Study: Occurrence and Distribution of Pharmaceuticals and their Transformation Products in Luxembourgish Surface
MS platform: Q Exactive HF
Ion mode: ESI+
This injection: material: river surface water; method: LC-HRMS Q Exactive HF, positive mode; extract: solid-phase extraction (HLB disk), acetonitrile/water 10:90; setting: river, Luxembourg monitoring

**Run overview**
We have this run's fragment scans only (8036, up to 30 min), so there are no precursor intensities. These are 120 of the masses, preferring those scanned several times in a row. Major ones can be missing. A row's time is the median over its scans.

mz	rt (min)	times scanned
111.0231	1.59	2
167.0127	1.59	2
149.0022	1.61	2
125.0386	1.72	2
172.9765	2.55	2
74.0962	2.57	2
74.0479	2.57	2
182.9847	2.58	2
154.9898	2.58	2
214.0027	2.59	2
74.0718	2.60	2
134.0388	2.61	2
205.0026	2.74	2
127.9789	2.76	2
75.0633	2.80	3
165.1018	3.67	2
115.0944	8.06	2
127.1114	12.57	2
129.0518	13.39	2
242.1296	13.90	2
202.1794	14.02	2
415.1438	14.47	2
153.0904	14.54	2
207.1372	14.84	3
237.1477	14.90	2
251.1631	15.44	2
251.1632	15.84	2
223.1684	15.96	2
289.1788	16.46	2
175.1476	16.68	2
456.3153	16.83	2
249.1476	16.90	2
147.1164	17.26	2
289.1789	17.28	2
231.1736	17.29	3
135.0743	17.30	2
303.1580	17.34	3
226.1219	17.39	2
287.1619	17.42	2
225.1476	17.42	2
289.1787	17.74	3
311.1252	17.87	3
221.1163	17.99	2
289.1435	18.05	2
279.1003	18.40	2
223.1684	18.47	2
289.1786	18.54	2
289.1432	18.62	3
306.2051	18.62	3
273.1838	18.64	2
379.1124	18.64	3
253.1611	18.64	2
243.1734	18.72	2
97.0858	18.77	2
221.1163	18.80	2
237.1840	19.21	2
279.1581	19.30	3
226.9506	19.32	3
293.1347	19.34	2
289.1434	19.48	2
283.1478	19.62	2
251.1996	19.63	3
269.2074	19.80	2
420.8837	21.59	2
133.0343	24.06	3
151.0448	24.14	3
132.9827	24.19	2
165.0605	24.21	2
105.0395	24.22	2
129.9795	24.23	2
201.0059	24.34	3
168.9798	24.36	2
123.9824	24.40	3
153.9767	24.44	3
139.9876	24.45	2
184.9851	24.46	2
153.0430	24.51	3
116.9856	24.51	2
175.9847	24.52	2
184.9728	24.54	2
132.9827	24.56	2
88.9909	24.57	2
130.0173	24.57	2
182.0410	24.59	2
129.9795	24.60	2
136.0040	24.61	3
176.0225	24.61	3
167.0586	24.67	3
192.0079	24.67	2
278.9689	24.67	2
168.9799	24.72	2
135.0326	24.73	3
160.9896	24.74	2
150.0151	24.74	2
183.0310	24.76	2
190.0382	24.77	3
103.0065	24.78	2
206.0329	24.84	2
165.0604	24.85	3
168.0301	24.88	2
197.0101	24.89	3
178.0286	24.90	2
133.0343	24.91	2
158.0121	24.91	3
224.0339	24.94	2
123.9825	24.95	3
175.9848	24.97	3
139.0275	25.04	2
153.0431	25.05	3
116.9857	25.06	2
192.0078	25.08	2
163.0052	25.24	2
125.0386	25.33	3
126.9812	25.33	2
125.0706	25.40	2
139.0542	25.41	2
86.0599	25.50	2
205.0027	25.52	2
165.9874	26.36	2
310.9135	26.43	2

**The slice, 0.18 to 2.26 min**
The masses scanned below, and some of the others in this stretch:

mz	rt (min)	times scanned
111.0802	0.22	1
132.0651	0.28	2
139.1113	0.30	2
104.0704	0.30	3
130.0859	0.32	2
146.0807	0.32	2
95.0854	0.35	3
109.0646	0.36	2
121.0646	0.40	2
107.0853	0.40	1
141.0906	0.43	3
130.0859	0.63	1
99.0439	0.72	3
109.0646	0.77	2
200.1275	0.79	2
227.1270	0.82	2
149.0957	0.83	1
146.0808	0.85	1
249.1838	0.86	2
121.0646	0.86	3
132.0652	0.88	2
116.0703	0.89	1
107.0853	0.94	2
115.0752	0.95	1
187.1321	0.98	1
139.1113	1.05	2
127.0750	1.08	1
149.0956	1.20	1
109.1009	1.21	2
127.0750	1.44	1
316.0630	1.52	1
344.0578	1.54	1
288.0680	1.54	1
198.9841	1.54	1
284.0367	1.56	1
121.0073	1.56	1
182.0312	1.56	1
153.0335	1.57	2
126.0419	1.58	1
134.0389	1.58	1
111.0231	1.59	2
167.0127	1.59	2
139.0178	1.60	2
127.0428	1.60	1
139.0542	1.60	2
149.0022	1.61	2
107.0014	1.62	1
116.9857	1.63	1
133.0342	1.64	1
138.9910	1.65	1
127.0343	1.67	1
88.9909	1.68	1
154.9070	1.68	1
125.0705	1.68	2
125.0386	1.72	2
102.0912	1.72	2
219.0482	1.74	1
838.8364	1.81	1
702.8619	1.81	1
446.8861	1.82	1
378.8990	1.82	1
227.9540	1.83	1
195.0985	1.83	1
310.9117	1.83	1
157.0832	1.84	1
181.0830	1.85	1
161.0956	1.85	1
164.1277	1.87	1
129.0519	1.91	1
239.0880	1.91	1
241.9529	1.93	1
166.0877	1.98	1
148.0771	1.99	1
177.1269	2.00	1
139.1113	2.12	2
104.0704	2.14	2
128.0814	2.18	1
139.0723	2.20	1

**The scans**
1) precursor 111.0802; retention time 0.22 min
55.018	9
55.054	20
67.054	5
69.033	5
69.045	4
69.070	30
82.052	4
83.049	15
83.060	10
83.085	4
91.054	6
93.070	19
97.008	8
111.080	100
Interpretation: Composition C7H11O+; not identified further.
Peaks: 55.018 C3H3O+ loss of C4H8; 55.054 C4H7+ loss of C3H4O; 67.054 C5H7+ loss of C2H4O; 69.033 C4H5O+ loss of C3H6; 69.070 C5H9+ loss of C2H2O; 83.049 C5H7O+ loss of C2H4; 83.085 C6H11+ loss of CO; 93.070 C7H9+ loss of H2O; 111.080 C7H11O+ (precursor)

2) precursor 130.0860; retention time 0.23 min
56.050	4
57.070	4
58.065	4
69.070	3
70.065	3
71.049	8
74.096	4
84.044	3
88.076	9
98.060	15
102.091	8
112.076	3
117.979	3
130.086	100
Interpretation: Composition C6H12NO2+; not identified further.
Peaks: 56.050 C3H6N+ loss of C3H6O2; 57.070 C4H9+ loss of C2H3NO2; 58.065 C3H8N+ loss of C3H4O2; 69.070 C5H9+ loss of CH3NO2; 70.065 C4H8N+ loss of C2H4O2; 71.049 C4H7O+ loss of C2H5NO; 74.096 C4H12N+ loss of C2O2; 84.044 C4H6NO+ loss of C2H6O; 88.076 C4H10NO+ loss of C2H2O; 98.060 C5H8NO+ loss of CH4O; 102.091 C5H12NO+ loss of CO; 112.076 C6H10NO+ loss of H2O; 130.086 C6H12NO2+ (precursor)

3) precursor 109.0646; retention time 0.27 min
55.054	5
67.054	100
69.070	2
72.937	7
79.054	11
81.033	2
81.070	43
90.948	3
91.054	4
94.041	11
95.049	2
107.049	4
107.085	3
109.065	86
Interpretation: Composition C7H9O+; not identified further.
Peaks: 55.054 C4H7+ loss of C3H2O; 67.054 C5H7+ loss of C2H2O; 79.054 C6H7+ loss of CH2O; 81.070 C6H9+ loss of CO; 91.054 C7H7+ loss of H2O; 94.041 C6H6O+•; 109.065 C7H9O+ (precursor)

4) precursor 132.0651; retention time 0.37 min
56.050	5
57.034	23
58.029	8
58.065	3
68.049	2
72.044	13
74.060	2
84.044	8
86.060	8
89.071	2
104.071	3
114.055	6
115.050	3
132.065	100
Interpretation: C5H10NO3+; most likely C5H9NO3 as [M+H]+. No structure assigned.
Candidates for C5H9NO3 [M+H]+, with the chance of each: [2-(hydroxymethyl)-4,5-dihydro-1,3-oxazol-4-yl]methanol, OCC1=NC(CO)CO1: 6%; [4-(hydroxymethyl)-5H-1,3-oxazol-4-yl]methanol, OCC1(CO)COC=N1: 6%; something else: 88%
Peaks: 56.050 C3H6N+ loss of C2H4O3; 57.034 C3H5O+ loss of C2H5NO2; 58.029 C2H4NO+ loss of C3H6O2; 58.065 C3H8N+ loss of C2H2O3; 68.049 C4H6N+ loss of CH2O2 + H2O; 72.044 C3H6NO+ loss of C2H4O2; 74.060 C3H8NO+ loss of C2H2O2; 84.044 C4H6NO+ loss of CH4O2; 86.060 C4H8NO+ loss of CH2O2; 104.071 C4H10NO2+ loss of CO; 114.055 C5H8NO2+ loss of H2O; 132.065 C5H10NO3+ (precursor)

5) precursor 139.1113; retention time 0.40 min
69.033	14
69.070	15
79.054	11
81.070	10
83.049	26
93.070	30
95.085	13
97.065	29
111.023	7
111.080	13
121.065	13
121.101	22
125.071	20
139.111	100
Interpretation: Composition C9H15O+; not identified further.
Peaks: 69.033 C4H5O+ loss of C5H10; 69.070 C5H9+ loss of C4H6O; 79.054 C6H7+ loss of C3H8O; 81.070 C6H9+ loss of C3H6O; 83.049 C5H7O+ loss of C4H8; 93.070 C7H9+ loss of C2H6O; 95.085 C7H11+ loss of C2H4O; 97.065 C6H9O+ loss of C3H6; 111.080 C7H11O+ loss of C2H4; 121.101 C9H13+ loss of H2O; 139.111 C9H15O+ (precursor)

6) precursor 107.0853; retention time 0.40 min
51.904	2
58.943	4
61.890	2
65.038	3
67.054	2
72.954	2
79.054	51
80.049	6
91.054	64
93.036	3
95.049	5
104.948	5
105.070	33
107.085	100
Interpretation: Composition C8H11+; not identified further.
Candidates for C8H12O [M+H-H2O]+, with the chance of each: 2,5-dimethylcyclohexa-2,4-dien-1-ol, CC1=CC=C(C)C(O)C1: 7%; 1,5-dimethylcyclohexa-2,4-dien-1-ol, CC1=CC=CC(C)(O)C1: 6%; 1,4-dimethylcyclohexa-2,4-dien-1-ol, CC1=CCC(C)(O)C=C1: 5%; something else: 82%
Peaks: 65.038 C5H5+ loss of C3H6; 79.054 C6H7+ loss of C2H4; 91.054 C7H7+ loss of CH4; 107.085 C8H11+ (precursor)

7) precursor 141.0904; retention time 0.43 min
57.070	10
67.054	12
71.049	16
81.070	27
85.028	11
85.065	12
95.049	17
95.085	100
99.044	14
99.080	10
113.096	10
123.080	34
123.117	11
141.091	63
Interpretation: Composition C8H13O2+; not identified further.
Candidates for C8H14O3 [M+H-H2O]+, with the chance of each: 4-keto-n-caprylic acid, CCCCC(=O)CCC(=O)O: 10%; something else: 90%
Peaks: 57.070 C4H9+ loss of C4H4O2; 67.054 C5H7+ loss of C3H6O2; 71.049 C4H7O+ loss of C4H6O; 81.070 C6H9+ loss of C2H4O2; 85.028 C4H5O2+ loss of C4H8; 85.065 C5H9O+ loss of C3H4O; 95.049 C6H7O+ loss of C2H6O; 95.085 C7H11+ loss of CH2O2; 99.044 C5H7O2+ loss of C3H6; 99.080 C6H11O+ loss of C2H2O; 113.096 C7H13O+ loss of CO; 123.080 C8H11O+ loss of H2O; 141.091 C8H13O2+ (precursor)

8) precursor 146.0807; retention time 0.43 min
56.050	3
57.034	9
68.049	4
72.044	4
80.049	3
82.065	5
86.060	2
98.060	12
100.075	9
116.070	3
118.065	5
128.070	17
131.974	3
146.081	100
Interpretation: C6H12NO3+; most likely C6H11NO3 as [M+H]+. No structure assigned.
Candidates for C6H11NO3 [M+H]+, with the chance of each: OCC12COCN1COC2: 8%; 2-(hydroxymethyl)-5-methyl-3,4-dihydro-2H-pyrrole-3,4-diol, CC1=NC(CO)C(O)C1O: 4%; something else: 88%
Peaks: 56.050 C3H6N+ loss of C3H6O3; 57.034 C3H5O+ loss of C3H7NO2; 68.049 C4H6N+ loss of C2H6O3; 72.044 C3H6NO+ loss of C3H6O2; 80.049 C5H6N+; 82.065 C5H8N+ loss of CH2O2 + H2O; 86.060 C4H8NO+ loss of C2H4O2; 98.060 C5H8NO+ loss of CH4O2; 100.075 C5H10NO+ loss of CH2O2; 116.070 C5H10NO2+ loss of CH2O; 128.070 C6H10NO2+ loss of H2O; 146.081 C6H12NO3+ (precursor)

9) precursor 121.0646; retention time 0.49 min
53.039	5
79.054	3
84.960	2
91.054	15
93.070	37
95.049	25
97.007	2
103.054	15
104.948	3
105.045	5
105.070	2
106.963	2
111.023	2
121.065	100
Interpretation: Composition C8H9O+; not identified further.
Peaks: 53.039 C4H5+ loss of C4H4O; 79.054 C6H7+ loss of C2H2O; 91.054 C7H7+ loss of CH2O; 93.070 C7H9+ loss of CO; 95.049 C6H7O+ loss of C2H2; 103.054 C8H7+ loss of H2O; 121.065 C8H9O+ (precursor)

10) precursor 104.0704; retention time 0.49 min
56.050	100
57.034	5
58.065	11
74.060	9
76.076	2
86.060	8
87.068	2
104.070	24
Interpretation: Composition C4H10NO2+; not identified further.
Peaks: 56.050 C3H6N+ loss of CH4O2; 57.034 C3H5O+ loss of CH5NO; 58.065 C3H8N+ loss of CH2O2; 74.060 C3H8NO+ loss of CH2O; 86.060 C4H8NO+ loss of H2O; 104.070 C4H10NO2+ (precursor)

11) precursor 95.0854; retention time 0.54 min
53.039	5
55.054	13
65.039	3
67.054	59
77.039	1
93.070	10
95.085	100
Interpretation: Composition C7H11+; not identified further.
Candidates for C7H12O [M+H-H2O]+, with the chance of each: 2E,4Z-Heptadien-1-ol, CCC=CC=CCO: 11%; something else: 89%
Peaks: 53.039 C4H5+ loss of C3H6; 55.054 C4H7+ loss of C3H4; 65.039 C5H5+ loss of C2H6; 67.054 C5H7+ loss of C2H4; 95.085 C7H11+ (precursor)

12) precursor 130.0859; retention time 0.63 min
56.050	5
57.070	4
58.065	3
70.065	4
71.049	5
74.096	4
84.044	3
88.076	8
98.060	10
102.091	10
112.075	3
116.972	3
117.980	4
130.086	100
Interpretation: Composition C6H12NO2+; not identified further.
Peaks: 56.050 C3H6N+ loss of C3H6O2; 57.070 C4H9+ loss of C2H3NO2; 58.065 C3H8N+ loss of C3H4O2; 70.065 C4H8N+ loss of C2H4O2; 71.049 C4H7O+ loss of C2H5NO; 74.096 C4H12N+ loss of C2O2; 84.044 C4H6NO+ loss of C2H6O; 88.076 C4H10NO+ loss of C2H2O; 98.060 C5H8NO+ loss of CH4O; 102.091 C5H12NO+ loss of CO; 112.075 C6H10NO+ loss of H2O; 130.086 C6H12NO2+ (precursor)

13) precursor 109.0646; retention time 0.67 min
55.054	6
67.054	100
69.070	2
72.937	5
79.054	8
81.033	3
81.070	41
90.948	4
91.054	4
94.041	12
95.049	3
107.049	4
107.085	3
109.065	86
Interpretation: Composition C7H9O+; not identified further.
Peaks: 55.054 C4H7+ loss of C3H2O; 67.054 C5H7+ loss of C2H2O; 79.054 C6H7+ loss of CH2O; 81.070 C6H9+ loss of CO; 91.054 C7H7+ loss of H2O; 94.041 C6H6O+•; 109.065 C7H9O+ (precursor)

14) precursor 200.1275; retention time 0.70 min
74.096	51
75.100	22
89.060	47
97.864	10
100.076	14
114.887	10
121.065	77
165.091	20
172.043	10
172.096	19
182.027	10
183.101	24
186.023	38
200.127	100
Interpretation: Composition C10H18NO3+; not identified further. Likely class: Phenol ethers.
Peaks: 89.060 C4H9O2+; 121.065 C8H9O+; 165.091 C10H13O2+ loss of H2O + NH3; 172.096 C8H14NO3+ loss of C2H4; 183.101 C10H15O3+ loss of NH3; 200.127 C10H18NO3+ (precursor)

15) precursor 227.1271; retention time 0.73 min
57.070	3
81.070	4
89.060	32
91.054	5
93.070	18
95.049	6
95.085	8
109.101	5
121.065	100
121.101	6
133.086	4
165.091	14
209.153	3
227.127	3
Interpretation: Best ion formula, uncertain: C12H19O4+.
Peaks: 81.070 C6H9+; 89.060 C4H9O2+; 91.054 C7H7+; 93.070 C7H9+; 95.049 C6H7O+; 95.085 C7H11+; 109.101 C8H13+; 121.065 C8H9O+; 121.101 C9H13+; 133.086 C6H13O3+ loss of C6H6O; 165.091 C10H13O2+ loss of C2H6O2; 227.127 C12H19O4+ (precursor)

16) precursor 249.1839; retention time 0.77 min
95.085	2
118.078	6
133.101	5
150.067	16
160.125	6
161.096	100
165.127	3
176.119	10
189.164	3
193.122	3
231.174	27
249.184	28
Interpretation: Best ion formula, uncertain: C16H25O2+.
Peaks: 133.101 C10H13+; 150.067 C9H10O2+•; 161.096 C11H13O+ loss of C5H12O; 176.119 C12H16O+•; 231.174 C16H23O+ loss of H2O; 249.184 C16H25O2+ (precursor)

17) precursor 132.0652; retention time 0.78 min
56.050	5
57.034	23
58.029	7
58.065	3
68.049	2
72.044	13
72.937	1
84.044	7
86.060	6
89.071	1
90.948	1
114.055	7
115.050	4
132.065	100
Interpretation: C5H10NO3+; most likely C5H9NO3 as [M+H]+. No structure assigned.
Candidates for C5H9NO3 [M+H]+, with the chance of each: [2-(hydroxymethyl)-4,5-dihydro-1,3-oxazol-4-yl]methanol, OCC1=NC(CO)CO1: 6%; [4-(hydroxymethyl)-5H-1,3-oxazol-4-yl]methanol, OCC1(CO)COC=N1: 6%; something else: 88%
Peaks: 56.050 C3H6N+ loss of C2H4O3; 57.034 C3H5O+ loss of C2H5NO2; 58.029 C2H4NO+ loss of C3H6O2; 58.065 C3H8N+ loss of C2H2O3; 68.049 C4H6N+ loss of CH2O2 + H2O; 72.044 C3H6NO+ loss of C2H4O2; 84.044 C4H6NO+ loss of CH4O2; 86.060 C4H8NO+ loss of CH2O2; 114.055 C5H8NO2+ loss of H2O; 132.065 C5H10NO3+ (precursor)

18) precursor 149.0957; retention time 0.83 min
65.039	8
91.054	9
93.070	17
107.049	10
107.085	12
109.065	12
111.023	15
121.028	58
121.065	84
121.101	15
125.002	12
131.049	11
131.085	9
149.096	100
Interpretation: Composition C10H13O+; not identified further.
Peaks: 65.039 C5H5+ loss of C5H8O; 91.054 C7H7+ loss of C3H6O; 93.070 C7H9+ loss of C3H4O; 107.049 C7H7O+ loss of C3H6; 107.085 C8H11+ loss of C2H2O; 109.065 C7H9O+ loss of C3H4; 121.065 C8H9O+ loss of C2H4; 121.101 C9H13+ loss of CO; 131.085 C10H11+ loss of H2O; 149.096 C10H13O+ (precursor)

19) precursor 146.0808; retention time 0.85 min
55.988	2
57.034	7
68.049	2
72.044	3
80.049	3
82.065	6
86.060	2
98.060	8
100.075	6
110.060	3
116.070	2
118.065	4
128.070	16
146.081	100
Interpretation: C6H12NO3+; most likely C6H11NO3 as [M+H]+. No structure assigned.
Candidates for C6H11NO3 [M+H]+, with the chance of each: OCC12COCN1COC2: 8%; 2-(hydroxymethyl)-5-methyl-3,4-dihydro-2H-pyrrole-3,4-diol, CC1=NC(CO)C(O)C1O: 4%; something else: 88%
Peaks: 57.034 C3H5O+ loss of C3H7NO2; 68.049 C4H6N+ loss of C2H6O3; 72.044 C3H6NO+ loss of C3H6O2; 80.049 C5H6N+; 82.065 C5H8N+ loss of CH2O2 + H2O; 86.060 C4H8NO+ loss of C2H4O2; 98.060 C5H8NO+ loss of CH4O2; 100.075 C5H10NO+ loss of CH2O2; 110.060 C6H8NO+ loss of 2 H2O; 116.070 C5H10NO2+ loss of CH2O; 128.070 C6H10NO2+ loss of H2O; 146.081 C6H12NO3+ (precursor)

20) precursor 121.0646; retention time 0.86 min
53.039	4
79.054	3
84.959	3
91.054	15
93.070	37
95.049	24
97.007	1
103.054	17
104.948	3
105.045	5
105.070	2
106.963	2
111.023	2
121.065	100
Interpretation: Composition C8H9O+; not identified further.
Peaks: 53.039 C4H5+ loss of C4H4O; 79.054 C6H7+ loss of C2H2O; 91.054 C7H7+ loss of CH2O; 93.070 C7H9+ loss of CO; 95.049 C6H7O+ loss of C2H2; 103.054 C8H7+ loss of H2O; 121.065 C8H9O+ (precursor)

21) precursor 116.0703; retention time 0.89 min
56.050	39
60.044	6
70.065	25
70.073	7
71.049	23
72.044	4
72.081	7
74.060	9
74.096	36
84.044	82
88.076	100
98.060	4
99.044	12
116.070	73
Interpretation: Composition C5H10NO2+; not identified further.
Peaks: 56.050 C3H6N+ loss of C2H4O2; 60.044 C2H6NO+ loss of C3H4O; 70.065 C4H8N+ loss of CH2O2; 71.049 C4H7O+ loss of CH3NO; 72.044 C3H6NO+ loss of C2H4O; 72.081 C4H10N+ loss of CO2; 74.060 C3H8NO+ loss of C2H2O; 84.044 C4H6NO+ loss of CH4O; 88.076 C4H10NO+ loss of CO; 98.060 C5H8NO+ loss of H2O; 99.044 C5H7O2+ loss of NH3; 116.070 C5H10NO2+ (precursor)

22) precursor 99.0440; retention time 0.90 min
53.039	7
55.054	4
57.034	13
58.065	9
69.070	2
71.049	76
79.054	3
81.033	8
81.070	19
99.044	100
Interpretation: Composition C5H7O2+; not identified further.
Peaks: 53.039 C4H5+ loss of CH2O2; 55.054 C4H7+ loss of CO2; 57.034 C3H5O+ loss of C2H2O; 71.049 C4H7O+ loss of CO; 81.033 C5H5O+ loss of H2O; 99.044 C5H7O2+ (precursor)

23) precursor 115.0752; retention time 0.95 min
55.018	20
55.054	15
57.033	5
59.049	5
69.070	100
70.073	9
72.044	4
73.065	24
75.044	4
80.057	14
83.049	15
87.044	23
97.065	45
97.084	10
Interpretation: C6H11O2+; most likely C6H10O2 as [M+H]+. No structure assigned.
Candidates for C6H10O2 [M+H]+, with the chance of each: Caprolactone, O=C1CCCCCO1: 26%; 3-hexenoic acid, CCC=CCC(=O)O: 9%; 5-Hexanolide, CC1CCCC(=O)O1: 4%; 4-Methyl-2-pentenoic acid, CC(C)C=CC(=O)O: 4%; something else: 57%
Peaks: 55.018 C3H3O+ loss of C3H8O; 55.054 C4H7+ loss of C2H4O2; 57.033 C3H5O+ loss of C3H6O; 59.049 C3H7O+ loss of C3H4O; 69.070 C5H9+ loss of CH2O2; 73.065 C4H9O+ loss of C2H2O; 83.049 C5H7O+ loss of CH4O; 87.044 C4H7O2+ loss of C2H4; 97.065 C6H9O+ loss of H2O

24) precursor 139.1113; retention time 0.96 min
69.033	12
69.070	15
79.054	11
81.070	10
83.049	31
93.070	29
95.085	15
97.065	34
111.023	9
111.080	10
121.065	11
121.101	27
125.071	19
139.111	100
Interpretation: Composition C9H15O+; not identified further.
Peaks: 69.033 C4H5O+ loss of C5H10; 69.070 C5H9+ loss of C4H6O; 79.054 C6H7+ loss of C3H8O; 81.070 C6H9+ loss of C3H6O; 83.049 C5H7O+ loss of C4H8; 93.070 C7H9+ loss of C2H6O; 95.085 C7H11+ loss of C2H4O; 97.065 C6H9O+ loss of C3H6; 111.080 C7H11O+ loss of C2H4; 121.101 C9H13+ loss of H2O; 139.111 C9H15O+ (precursor)

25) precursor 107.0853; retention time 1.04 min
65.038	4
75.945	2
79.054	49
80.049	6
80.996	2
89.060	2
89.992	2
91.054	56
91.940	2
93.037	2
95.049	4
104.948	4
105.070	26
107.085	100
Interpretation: Composition C8H11+; not identified further.
Candidates for C8H12O [M+H-H2O]+, with the chance of each: 2,5-dimethylcyclohexa-2,4-dien-1-ol, CC1=CC=C(C)C(O)C1: 7%; 1,5-dimethylcyclohexa-2,4-dien-1-ol, CC1=CC=CC(C)(O)C1: 6%; 1,4-dimethylcyclohexa-2,4-dien-1-ol, CC1=CCC(C)(O)C=C1: 5%; something else: 82%
Peaks: 65.038 C5H5+ loss of C3H6; 79.054 C6H7+ loss of C2H4; 91.054 C7H7+ loss of CH4; 107.085 C8H11+ (precursor)

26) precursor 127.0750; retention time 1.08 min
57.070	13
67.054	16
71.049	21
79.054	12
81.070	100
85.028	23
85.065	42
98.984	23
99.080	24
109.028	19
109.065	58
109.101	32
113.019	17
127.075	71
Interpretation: Composition C7H11O2+; not identified further.
Peaks: 57.070 C4H9+ loss of C3H2O2; 67.054 C5H7+ loss of C2H4O2; 71.049 C4H7O+ loss of C3H4O; 79.054 C6H7+ loss of CH4O2; 81.070 C6H9+ loss of CH2O2; 85.028 C4H5O2+ loss of C3H6; 85.065 C5H9O+ loss of C2H2O; 99.080 C6H11O+ loss of CO; 109.065 C7H9O+ loss of H2O; 127.075 C7H11O2+ (precursor)

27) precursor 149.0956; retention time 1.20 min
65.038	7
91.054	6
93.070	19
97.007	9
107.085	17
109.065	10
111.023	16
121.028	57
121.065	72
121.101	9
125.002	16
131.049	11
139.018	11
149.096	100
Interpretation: Composition C10H13O+; not identified further.
Peaks: 65.038 C5H5+ loss of C5H8O; 91.054 C7H7+ loss of C3H6O; 93.070 C7H9+ loss of C3H4O; 107.085 C8H11+ loss of C2H2O; 109.065 C7H9O+ loss of C3H4; 121.065 C8H9O+ loss of C2H4; 121.101 C9H13+ loss of CO; 149.096 C10H13O+ (precursor)

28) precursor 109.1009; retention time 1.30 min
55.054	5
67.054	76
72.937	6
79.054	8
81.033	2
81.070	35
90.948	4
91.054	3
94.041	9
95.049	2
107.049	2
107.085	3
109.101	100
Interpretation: Composition C8H13+; not identified further.
Peaks: 55.054 C4H7+ loss of C4H6; 67.054 C5H7+ loss of C3H6; 79.054 C6H7+ loss of C2H6; 81.070 C6H9+ loss of C2H4; 109.101 C8H13+ (precursor)

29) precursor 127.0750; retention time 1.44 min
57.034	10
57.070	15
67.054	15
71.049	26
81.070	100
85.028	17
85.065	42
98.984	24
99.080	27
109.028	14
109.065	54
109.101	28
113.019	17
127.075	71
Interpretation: Composition C7H11O2+; not identified further.
Peaks: 57.034 C3H5O+ loss of C4H6O; 57.070 C4H9+ loss of C3H2O2; 67.054 C5H7+ loss of C2H4O2; 71.049 C4H7O+ loss of C3H4O; 81.070 C6H9+ loss of CH2O2; 85.028 C4H5O2+ loss of C3H6; 85.065 C5H9O+ loss of C2H2O; 99.080 C6H11O+ loss of CO; 109.065 C7H9O+ loss of H2O; 127.075 C7H11O2+ (precursor)

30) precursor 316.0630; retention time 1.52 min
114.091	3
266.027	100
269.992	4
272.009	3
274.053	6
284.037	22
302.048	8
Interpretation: Best formula C16H13NO4S as [M+H]+; not identified further.
Peaks: 266.027 C15H8NO2S+; 274.053 C14H12NO3S+ loss of C2H2O; 284.037 C15H10NO3S+ loss of CH4O; 302.048 C15H12NO4S+ loss of CH2

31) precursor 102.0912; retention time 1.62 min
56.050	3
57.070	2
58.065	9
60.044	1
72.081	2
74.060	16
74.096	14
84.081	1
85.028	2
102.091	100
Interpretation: Composition C5H12NO+; not identified further.
Peaks: 56.050 C3H6N+ loss of C2H6O; 57.070 C4H9+ loss of CH3NO; 58.065 C3H8N+ loss of C2H4O; 60.044 C2H6NO+ loss of C3H6; 72.081 C4H10N+ loss of CH2O; 74.060 C3H8NO+ loss of C2H4; 74.096 C4H12N+ loss of CO; 84.081 C5H10N+ loss of H2O; 102.091 C5H12NO+ (precursor)

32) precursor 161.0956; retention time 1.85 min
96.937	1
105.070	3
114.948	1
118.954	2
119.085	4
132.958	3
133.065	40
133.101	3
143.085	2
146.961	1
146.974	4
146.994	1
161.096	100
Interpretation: Composition C11H13O+; not identified further.
Peaks: 105.070 C8H9+ loss of C3H4O; 119.085 C9H11+ loss of C2H2O; 133.065 C9H9O+ loss of C2H4; 133.101 C10H13+ loss of CO; 143.085 C11H11+ loss of H2O; 161.096 C11H13O+ (precursor)

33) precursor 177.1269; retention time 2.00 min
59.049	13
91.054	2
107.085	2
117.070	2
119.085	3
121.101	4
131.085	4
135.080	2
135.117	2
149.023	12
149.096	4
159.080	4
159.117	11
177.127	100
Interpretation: Composition C12H17O+; not identified further.
Peaks: 59.049 C3H7O+; 91.054 C7H7+ loss of C5H10O; 107.085 C8H11+ loss of C4H6O; 117.070 C9H9+ loss of C3H8O; 119.085 C9H11+ loss of C3H6O; 121.101 C9H13+ loss of C3H4O; 131.085 C10H11+ loss of C2H6O; 135.080 C9H11O+ loss of C3H6; 135.117 C10H15+ loss of C2H2O; 149.096 C10H13O+ loss of C2H4; 159.117 C12H15+ loss of H2O; 177.127 C12H17O+ (precursor)

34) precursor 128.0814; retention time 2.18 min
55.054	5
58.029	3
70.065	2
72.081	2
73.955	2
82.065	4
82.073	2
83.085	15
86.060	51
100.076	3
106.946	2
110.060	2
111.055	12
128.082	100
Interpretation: Composition C5H10N3O+; not identified further.
Peaks: 55.054 C4H7+ loss of CH3N3O; 58.029 C2H4NO+ loss of C3H6N2; 70.065 C4H8N+ loss of CH2N2O; 72.081 C4H10N+ loss of CN2O; 86.060 C4H8NO+ loss of CH2N2; 111.055 C5H7N2O+ loss of NH3; 128.082 C5H10N3O+ (precursor)

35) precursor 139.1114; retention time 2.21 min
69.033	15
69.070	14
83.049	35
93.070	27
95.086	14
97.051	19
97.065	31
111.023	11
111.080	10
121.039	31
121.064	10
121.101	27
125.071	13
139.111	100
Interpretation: Composition C9H15O+; not identified further.
Peaks: 69.033 C4H5O+ loss of C5H10; 69.070 C5H9+ loss of C4H6O; 83.049 C5H7O+ loss of C4H8; 93.070 C7H9+ loss of C2H6O; 95.086 C7H11+ loss of C2H4O; 97.065 C6H9O+ loss of C3H6; 111.080 C7H11O+ loss of C2H4; 121.101 C9H13+ loss of H2O; 139.111 C9H15O+ (precursor)

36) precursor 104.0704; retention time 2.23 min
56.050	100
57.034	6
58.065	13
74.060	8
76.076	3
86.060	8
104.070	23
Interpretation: Composition C4H10NO2+; not identified further.
Peaks: 56.050 C3H6N+ loss of CH4O2; 57.034 C3H5O+ loss of CH5NO; 58.065 C3H8N+ loss of CH2O2; 74.060 C3H8NO+ loss of CH2O; 86.060 C4H8NO+ loss of H2O; 104.070 C4H10NO2+ (precursor)

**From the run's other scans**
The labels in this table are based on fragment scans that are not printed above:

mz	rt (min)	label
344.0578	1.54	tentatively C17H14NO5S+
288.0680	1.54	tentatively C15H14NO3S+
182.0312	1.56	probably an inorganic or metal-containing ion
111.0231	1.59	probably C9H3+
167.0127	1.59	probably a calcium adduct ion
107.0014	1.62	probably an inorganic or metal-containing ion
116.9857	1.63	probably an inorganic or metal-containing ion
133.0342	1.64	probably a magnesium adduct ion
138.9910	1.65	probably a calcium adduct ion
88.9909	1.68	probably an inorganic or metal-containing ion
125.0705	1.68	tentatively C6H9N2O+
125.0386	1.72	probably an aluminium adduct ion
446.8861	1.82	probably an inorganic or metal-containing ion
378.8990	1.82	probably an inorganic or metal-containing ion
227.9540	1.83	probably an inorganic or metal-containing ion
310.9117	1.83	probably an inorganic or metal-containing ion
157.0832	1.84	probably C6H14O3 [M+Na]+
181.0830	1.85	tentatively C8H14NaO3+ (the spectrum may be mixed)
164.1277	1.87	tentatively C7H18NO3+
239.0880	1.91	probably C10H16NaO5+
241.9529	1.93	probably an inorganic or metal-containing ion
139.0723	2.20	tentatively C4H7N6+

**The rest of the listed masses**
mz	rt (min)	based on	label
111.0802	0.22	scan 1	C7H11O+
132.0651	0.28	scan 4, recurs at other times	probably C5H9NO3 [M+H]+ (perhaps background, or a peak's tail)
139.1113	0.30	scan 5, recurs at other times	C9H15O+ (perhaps background, or a peak's tail)
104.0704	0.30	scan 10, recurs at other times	C4H10NO2+ (perhaps background, or a peak's tail)
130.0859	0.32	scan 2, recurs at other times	C6H12NO2+ (perhaps background, or a peak's tail)
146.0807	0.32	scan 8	probably C6H11NO3 [M+H]+
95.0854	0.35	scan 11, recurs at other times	C7H11+ (perhaps background, or a peak's tail)
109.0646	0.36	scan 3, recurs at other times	C7H9O+ (perhaps background, or a peak's tail)
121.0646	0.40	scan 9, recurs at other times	C8H9O+ (perhaps background, or a peak's tail)
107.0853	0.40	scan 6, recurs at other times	C8H11+ (perhaps background, or a peak's tail)
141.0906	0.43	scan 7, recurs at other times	C8H13O2+ (perhaps background, or a peak's tail)
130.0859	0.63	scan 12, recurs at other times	C6H12NO2+ (perhaps background, or a peak's tail)
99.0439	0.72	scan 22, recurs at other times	C5H7O2+ (perhaps background, or a peak's tail)
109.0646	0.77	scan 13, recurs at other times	C7H9O+ (perhaps background, or a peak's tail)
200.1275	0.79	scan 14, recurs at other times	C10H18NO3+ (perhaps background, or a peak's tail)
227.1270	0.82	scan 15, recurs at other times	tentatively C12H19O4+ (perhaps background, or a peak's tail)
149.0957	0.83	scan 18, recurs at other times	C10H13O+ (perhaps background, or a peak's tail)
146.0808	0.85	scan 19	probably C6H11NO3 [M+H]+
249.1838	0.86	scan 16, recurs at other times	tentatively C16H25O2+ (perhaps background, or a peak's tail)
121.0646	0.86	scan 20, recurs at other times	C8H9O+ (perhaps background, or a peak's tail)
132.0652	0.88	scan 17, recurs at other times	probably C5H9NO3 [M+H]+ (perhaps background, or a peak's tail)
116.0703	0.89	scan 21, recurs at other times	C5H10NO2+ (perhaps background, or a peak's tail)
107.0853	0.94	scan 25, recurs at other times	C8H11+ (perhaps background, or a peak's tail)
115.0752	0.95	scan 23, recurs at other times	probably C6H10O2 [M+H]+ (perhaps background, or a peak's tail)
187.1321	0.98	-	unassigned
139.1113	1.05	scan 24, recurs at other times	C9H15O+ (perhaps background, or a peak's tail)
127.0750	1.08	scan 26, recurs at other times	C7H11O2+ (perhaps background, or a peak's tail)
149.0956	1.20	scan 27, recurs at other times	C10H13O+ (perhaps background, or a peak's tail)
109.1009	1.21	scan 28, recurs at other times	C8H13+ (perhaps background, or a peak's tail)
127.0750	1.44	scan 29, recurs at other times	C7H11O2+ (perhaps background, or a peak's tail)
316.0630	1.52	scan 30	probably C16H13NO4S [M+H]+
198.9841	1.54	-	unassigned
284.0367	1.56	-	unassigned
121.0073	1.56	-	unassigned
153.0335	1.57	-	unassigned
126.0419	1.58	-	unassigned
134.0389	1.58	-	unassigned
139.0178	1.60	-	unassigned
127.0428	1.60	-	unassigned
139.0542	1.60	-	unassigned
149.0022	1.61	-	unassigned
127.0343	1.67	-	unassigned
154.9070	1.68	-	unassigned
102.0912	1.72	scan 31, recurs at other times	C5H12NO+ (perhaps background, or a peak's tail)
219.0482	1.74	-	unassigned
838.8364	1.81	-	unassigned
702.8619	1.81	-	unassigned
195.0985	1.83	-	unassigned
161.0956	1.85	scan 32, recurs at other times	C11H13O+ (perhaps background, or a peak's tail)
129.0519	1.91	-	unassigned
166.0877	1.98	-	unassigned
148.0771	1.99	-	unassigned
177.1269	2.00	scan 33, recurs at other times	C12H17O+ (perhaps background, or a peak's tail)
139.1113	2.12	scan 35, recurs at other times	C9H15O+ (perhaps background, or a peak's tail)
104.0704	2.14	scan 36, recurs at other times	C4H10NO2+ (perhaps background, or a peak's tail)
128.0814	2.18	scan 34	C5H10N3O+